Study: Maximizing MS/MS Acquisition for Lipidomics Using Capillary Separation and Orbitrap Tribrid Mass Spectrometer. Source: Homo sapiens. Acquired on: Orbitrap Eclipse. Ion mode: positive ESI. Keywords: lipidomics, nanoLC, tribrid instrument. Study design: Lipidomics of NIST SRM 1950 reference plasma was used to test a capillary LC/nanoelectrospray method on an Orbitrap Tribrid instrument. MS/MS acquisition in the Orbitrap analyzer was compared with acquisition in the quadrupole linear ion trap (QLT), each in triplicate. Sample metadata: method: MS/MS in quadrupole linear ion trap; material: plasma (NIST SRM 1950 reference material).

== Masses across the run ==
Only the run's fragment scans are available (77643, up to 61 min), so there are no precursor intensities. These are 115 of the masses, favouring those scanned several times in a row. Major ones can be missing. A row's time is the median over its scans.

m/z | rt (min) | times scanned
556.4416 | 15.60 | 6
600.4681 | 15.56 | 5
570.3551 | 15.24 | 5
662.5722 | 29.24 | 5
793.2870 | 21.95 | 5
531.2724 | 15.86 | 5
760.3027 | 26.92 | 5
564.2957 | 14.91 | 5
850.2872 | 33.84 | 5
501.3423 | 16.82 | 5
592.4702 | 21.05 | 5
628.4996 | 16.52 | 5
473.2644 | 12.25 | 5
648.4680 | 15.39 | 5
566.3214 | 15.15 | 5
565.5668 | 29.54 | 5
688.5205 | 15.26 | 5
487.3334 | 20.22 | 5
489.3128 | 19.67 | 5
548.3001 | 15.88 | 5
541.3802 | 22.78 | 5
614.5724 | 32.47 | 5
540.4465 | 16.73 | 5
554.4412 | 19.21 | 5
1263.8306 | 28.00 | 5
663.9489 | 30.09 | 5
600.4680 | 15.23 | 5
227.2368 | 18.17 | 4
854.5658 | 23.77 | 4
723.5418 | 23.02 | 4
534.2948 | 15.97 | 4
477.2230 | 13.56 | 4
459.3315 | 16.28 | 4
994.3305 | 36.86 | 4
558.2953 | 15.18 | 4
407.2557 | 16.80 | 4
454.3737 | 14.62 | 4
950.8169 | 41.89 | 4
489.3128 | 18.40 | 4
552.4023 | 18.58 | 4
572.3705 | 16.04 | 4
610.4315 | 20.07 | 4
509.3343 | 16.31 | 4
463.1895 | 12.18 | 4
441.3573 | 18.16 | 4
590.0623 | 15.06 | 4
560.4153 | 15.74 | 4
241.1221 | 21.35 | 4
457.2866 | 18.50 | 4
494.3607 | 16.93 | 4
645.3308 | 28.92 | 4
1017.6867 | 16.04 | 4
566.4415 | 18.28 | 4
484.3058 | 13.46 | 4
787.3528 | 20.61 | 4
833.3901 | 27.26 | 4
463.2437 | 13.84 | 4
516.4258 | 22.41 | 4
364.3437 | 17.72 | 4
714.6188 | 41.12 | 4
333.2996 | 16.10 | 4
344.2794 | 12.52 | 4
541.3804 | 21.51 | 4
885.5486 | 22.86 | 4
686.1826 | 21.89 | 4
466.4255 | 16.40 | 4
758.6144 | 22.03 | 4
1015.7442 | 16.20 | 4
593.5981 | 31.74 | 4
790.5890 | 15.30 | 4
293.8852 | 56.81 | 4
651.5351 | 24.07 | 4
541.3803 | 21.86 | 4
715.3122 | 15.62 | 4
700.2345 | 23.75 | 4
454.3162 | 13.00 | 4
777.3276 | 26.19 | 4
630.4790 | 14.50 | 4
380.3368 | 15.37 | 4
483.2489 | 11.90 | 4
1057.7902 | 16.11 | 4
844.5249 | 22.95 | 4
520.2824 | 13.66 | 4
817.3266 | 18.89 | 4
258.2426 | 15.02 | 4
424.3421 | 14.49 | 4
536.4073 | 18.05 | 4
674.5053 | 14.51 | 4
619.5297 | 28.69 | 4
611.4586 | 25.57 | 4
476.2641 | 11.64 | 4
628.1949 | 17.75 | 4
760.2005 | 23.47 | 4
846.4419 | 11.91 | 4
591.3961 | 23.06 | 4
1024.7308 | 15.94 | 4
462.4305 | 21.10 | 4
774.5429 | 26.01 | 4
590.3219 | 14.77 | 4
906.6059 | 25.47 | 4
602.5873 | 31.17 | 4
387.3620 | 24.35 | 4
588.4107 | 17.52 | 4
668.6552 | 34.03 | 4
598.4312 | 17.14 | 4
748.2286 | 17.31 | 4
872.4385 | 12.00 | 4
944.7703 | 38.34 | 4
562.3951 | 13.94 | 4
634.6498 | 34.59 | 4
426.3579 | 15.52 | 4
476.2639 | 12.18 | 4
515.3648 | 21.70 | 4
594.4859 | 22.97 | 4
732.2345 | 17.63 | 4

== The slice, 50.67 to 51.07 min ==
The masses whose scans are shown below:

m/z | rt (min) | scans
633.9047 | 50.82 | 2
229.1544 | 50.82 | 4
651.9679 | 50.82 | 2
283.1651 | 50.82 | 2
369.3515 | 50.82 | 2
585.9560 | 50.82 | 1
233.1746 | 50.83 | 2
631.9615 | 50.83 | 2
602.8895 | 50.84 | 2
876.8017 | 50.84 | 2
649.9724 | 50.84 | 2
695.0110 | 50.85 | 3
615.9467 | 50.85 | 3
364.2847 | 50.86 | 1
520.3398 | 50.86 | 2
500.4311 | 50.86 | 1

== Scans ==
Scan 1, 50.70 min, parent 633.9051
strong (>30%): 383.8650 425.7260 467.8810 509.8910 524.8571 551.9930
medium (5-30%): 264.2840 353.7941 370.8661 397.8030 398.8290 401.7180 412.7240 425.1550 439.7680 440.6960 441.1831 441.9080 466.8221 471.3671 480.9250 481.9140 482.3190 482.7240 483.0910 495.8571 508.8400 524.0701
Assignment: Likely inorganic or metal-containing ion. Estimated probability 0.65.

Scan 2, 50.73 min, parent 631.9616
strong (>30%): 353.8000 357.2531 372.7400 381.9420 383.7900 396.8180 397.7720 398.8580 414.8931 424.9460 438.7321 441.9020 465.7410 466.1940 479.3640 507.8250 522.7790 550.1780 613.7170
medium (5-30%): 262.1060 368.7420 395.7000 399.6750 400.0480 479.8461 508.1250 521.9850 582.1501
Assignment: Likely inorganic or metal-containing ion. Estimated probability 0.65.

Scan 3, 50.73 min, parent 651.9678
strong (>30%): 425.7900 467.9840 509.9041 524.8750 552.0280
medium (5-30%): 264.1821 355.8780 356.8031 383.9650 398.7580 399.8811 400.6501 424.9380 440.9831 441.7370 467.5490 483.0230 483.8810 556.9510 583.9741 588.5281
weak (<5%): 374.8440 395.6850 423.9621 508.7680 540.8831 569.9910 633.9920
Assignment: Likely inorganic or metal-containing ion. Estimated probability 0.65.

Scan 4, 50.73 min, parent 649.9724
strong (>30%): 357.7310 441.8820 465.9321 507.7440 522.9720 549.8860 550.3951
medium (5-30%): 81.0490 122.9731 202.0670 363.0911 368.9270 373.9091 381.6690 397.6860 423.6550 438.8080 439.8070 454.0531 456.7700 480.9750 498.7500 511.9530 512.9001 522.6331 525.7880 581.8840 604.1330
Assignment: Likely inorganic or metal-containing ion. Estimated probability 0.65.

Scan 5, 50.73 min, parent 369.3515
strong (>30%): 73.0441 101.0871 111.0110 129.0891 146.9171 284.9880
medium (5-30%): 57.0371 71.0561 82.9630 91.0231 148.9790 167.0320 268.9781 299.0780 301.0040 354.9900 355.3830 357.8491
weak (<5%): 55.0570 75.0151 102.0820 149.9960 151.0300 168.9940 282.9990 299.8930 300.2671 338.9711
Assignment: Best ion formula, uncertain: C27H45+. Possibly formed in the source. Much of the strong signal is not assigned to this ion.

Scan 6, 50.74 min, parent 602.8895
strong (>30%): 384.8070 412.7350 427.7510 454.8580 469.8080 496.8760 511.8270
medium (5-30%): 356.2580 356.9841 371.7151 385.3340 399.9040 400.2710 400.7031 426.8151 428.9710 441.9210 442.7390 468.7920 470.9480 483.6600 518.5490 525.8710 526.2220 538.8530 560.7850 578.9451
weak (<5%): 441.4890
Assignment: Likely inorganic or metal-containing ion. Estimated probability 0.65.

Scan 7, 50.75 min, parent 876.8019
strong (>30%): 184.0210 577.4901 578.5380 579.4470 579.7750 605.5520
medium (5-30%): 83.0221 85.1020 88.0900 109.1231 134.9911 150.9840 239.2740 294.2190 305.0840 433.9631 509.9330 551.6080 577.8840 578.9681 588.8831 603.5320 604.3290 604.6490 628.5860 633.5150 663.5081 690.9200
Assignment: Best ion formula, uncertain: C55H106NO6+.

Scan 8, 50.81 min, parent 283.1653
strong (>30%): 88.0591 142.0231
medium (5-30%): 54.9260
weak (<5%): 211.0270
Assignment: Best ion formula, uncertain: C14H23N2O4+. This scan alone may not settle the call. Much of the strong signal is not assigned to this ion.

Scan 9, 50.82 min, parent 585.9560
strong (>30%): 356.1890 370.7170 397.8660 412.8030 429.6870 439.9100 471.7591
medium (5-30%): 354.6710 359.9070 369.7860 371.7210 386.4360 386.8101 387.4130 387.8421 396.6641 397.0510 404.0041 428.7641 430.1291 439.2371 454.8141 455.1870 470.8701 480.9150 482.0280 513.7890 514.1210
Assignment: Likely inorganic or metal-containing ion. Estimated probability 0.65.

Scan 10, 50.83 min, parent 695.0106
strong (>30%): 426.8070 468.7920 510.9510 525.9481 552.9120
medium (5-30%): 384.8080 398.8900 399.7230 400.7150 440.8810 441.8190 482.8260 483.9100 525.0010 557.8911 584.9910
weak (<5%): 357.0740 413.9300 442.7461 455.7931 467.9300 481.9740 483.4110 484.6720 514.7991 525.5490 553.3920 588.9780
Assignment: Likely inorganic or metal-containing ion. Estimated probability 0.65.

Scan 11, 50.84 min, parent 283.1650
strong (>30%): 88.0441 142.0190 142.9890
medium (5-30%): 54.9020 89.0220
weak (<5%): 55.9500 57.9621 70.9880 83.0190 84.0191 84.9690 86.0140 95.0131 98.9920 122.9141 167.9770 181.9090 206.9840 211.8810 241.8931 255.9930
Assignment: Best ion formula, uncertain: C14H23N2O4+. This scan alone may not settle the call. Much of the strong signal is not assigned to this ion.

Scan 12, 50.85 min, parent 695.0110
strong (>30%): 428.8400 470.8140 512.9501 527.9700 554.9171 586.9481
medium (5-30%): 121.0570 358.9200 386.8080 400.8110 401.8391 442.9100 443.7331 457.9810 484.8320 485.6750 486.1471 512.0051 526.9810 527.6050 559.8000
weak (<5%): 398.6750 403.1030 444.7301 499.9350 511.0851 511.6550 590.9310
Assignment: Likely inorganic or metal-containing ion. Estimated probability 0.65.

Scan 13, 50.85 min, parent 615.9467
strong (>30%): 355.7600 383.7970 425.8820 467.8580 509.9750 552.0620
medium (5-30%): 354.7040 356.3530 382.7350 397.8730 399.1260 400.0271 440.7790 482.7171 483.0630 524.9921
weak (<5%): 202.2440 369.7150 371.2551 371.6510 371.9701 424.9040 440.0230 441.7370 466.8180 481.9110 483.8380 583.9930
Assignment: Likely inorganic or metal-containing ion. Estimated probability 0.65.

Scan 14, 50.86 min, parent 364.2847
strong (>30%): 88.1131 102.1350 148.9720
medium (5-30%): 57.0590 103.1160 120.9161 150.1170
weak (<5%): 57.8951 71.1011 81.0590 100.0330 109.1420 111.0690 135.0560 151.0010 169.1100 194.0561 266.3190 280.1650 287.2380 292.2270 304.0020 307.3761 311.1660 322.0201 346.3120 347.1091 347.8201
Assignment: Best ion formula, uncertain: C22H38NO3+. Much of the strong signal is not assigned to this ion.

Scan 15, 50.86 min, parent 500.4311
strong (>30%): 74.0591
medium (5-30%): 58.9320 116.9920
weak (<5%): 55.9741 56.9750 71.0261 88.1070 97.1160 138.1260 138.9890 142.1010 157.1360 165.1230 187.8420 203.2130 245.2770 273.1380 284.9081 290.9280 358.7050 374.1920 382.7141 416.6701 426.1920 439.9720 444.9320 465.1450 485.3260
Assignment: Best ion formula, uncertain: C29H58NO5+. Estimated probability 0.54.
Peak formulas, by exact mass:
74.0591 C3H8NO+

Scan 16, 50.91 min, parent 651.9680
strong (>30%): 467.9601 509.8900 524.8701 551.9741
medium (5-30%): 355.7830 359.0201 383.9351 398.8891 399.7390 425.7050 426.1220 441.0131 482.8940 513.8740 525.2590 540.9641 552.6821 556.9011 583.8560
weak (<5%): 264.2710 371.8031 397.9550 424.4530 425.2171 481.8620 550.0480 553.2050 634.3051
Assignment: Likely inorganic or metal-containing ion. Estimated probability 0.65.

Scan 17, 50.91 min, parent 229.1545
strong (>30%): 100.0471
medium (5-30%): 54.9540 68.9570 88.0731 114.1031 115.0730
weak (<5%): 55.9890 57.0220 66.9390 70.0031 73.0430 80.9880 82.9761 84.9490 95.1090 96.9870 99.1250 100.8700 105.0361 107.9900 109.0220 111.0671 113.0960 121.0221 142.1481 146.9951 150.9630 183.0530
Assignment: Best ion formula, uncertain: C11H21N2O3+. This scan alone may not settle the call. Much of the strong signal is not assigned to this ion.

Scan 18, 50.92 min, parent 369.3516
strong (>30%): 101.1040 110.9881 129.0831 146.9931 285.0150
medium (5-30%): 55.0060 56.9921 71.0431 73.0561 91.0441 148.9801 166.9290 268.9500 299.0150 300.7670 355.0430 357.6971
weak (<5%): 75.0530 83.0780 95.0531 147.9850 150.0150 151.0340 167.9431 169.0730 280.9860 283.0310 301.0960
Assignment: Best ion formula, uncertain: C27H45+. Possibly formed in the source. Much of the strong signal is not assigned to this ion.

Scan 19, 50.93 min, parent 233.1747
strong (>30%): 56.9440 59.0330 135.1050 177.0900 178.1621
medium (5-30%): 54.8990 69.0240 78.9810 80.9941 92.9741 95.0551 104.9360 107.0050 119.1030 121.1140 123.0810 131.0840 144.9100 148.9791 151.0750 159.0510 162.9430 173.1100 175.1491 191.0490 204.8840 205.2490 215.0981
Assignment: Formula: undetermined. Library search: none.

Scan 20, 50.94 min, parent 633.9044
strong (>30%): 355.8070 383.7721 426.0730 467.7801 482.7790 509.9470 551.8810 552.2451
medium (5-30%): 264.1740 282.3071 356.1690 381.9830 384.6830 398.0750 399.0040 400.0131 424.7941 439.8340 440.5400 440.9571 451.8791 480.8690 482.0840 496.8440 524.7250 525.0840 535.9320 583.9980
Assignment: Likely inorganic or metal-containing ion. Estimated probability 0.65.

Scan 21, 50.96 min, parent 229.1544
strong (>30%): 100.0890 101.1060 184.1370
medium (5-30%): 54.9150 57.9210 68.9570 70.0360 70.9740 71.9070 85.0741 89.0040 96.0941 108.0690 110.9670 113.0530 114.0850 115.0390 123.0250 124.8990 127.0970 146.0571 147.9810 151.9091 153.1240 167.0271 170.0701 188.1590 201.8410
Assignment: Best ion formula, uncertain: C11H21N2O3+. This scan alone may not settle the call.

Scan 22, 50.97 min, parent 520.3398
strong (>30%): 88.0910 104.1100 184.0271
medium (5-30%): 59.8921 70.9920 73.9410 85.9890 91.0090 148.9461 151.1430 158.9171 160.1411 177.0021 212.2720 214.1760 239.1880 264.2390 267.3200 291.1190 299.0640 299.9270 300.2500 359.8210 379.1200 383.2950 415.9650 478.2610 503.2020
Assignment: Best ion formula, uncertain: C26H51NO7P+. Much of the strong signal is not assigned to this ion.

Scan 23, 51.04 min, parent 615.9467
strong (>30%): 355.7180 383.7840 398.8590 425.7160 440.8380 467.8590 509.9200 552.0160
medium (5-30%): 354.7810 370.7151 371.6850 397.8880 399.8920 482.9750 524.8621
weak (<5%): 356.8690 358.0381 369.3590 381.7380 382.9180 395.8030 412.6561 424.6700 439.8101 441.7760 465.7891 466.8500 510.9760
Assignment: Likely inorganic or metal-containing ion. Estimated probability 0.65.

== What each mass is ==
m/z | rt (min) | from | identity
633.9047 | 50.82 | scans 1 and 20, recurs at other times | probably an inorganic or metal-containing ion (perhaps background, or a peak's tail)
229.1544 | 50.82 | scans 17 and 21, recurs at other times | tentatively C11H21N2O3+ (the spectrum may be mixed) (perhaps background, or a peak's tail)
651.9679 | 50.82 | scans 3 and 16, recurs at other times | probably an inorganic or metal-containing ion (perhaps background, or a peak's tail)
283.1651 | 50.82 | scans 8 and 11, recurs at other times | tentatively C14H23N2O4+ (the spectrum may be mixed) (perhaps background, or a peak's tail)
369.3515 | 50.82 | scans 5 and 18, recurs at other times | tentatively C27H45+ (the spectrum may be mixed) (perhaps background, or a peak's tail)
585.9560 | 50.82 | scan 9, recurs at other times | probably an inorganic or metal-containing ion (perhaps background, or a peak's tail)
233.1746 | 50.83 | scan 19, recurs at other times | not assigned (perhaps background, or a peak's tail)
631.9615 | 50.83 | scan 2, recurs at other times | probably an inorganic or metal-containing ion (perhaps background, or a peak's tail)
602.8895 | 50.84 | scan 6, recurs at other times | probably an inorganic or metal-containing ion (perhaps background, or a peak's tail)
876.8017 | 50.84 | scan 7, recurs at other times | tentatively C55H106NO6+ (perhaps background, or a peak's tail)
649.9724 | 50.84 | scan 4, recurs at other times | probably an inorganic or metal-containing ion (perhaps background, or a peak's tail)
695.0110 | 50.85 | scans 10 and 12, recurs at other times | probably an inorganic or metal-containing ion (perhaps background, or a peak's tail)
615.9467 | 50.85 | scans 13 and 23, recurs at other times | probably an inorganic or metal-containing ion (perhaps background, or a peak's tail)
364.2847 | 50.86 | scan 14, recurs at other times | tentatively C22H38NO3+ (the spectrum may be mixed) (perhaps background, or a peak's tail)
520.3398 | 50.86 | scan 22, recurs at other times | tentatively C26H51NO7P+ (the spectrum may be mixed) (perhaps background, or a peak's tail)
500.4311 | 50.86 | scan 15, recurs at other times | tentatively C29H58NO5+ (perhaps background, or a peak's tail)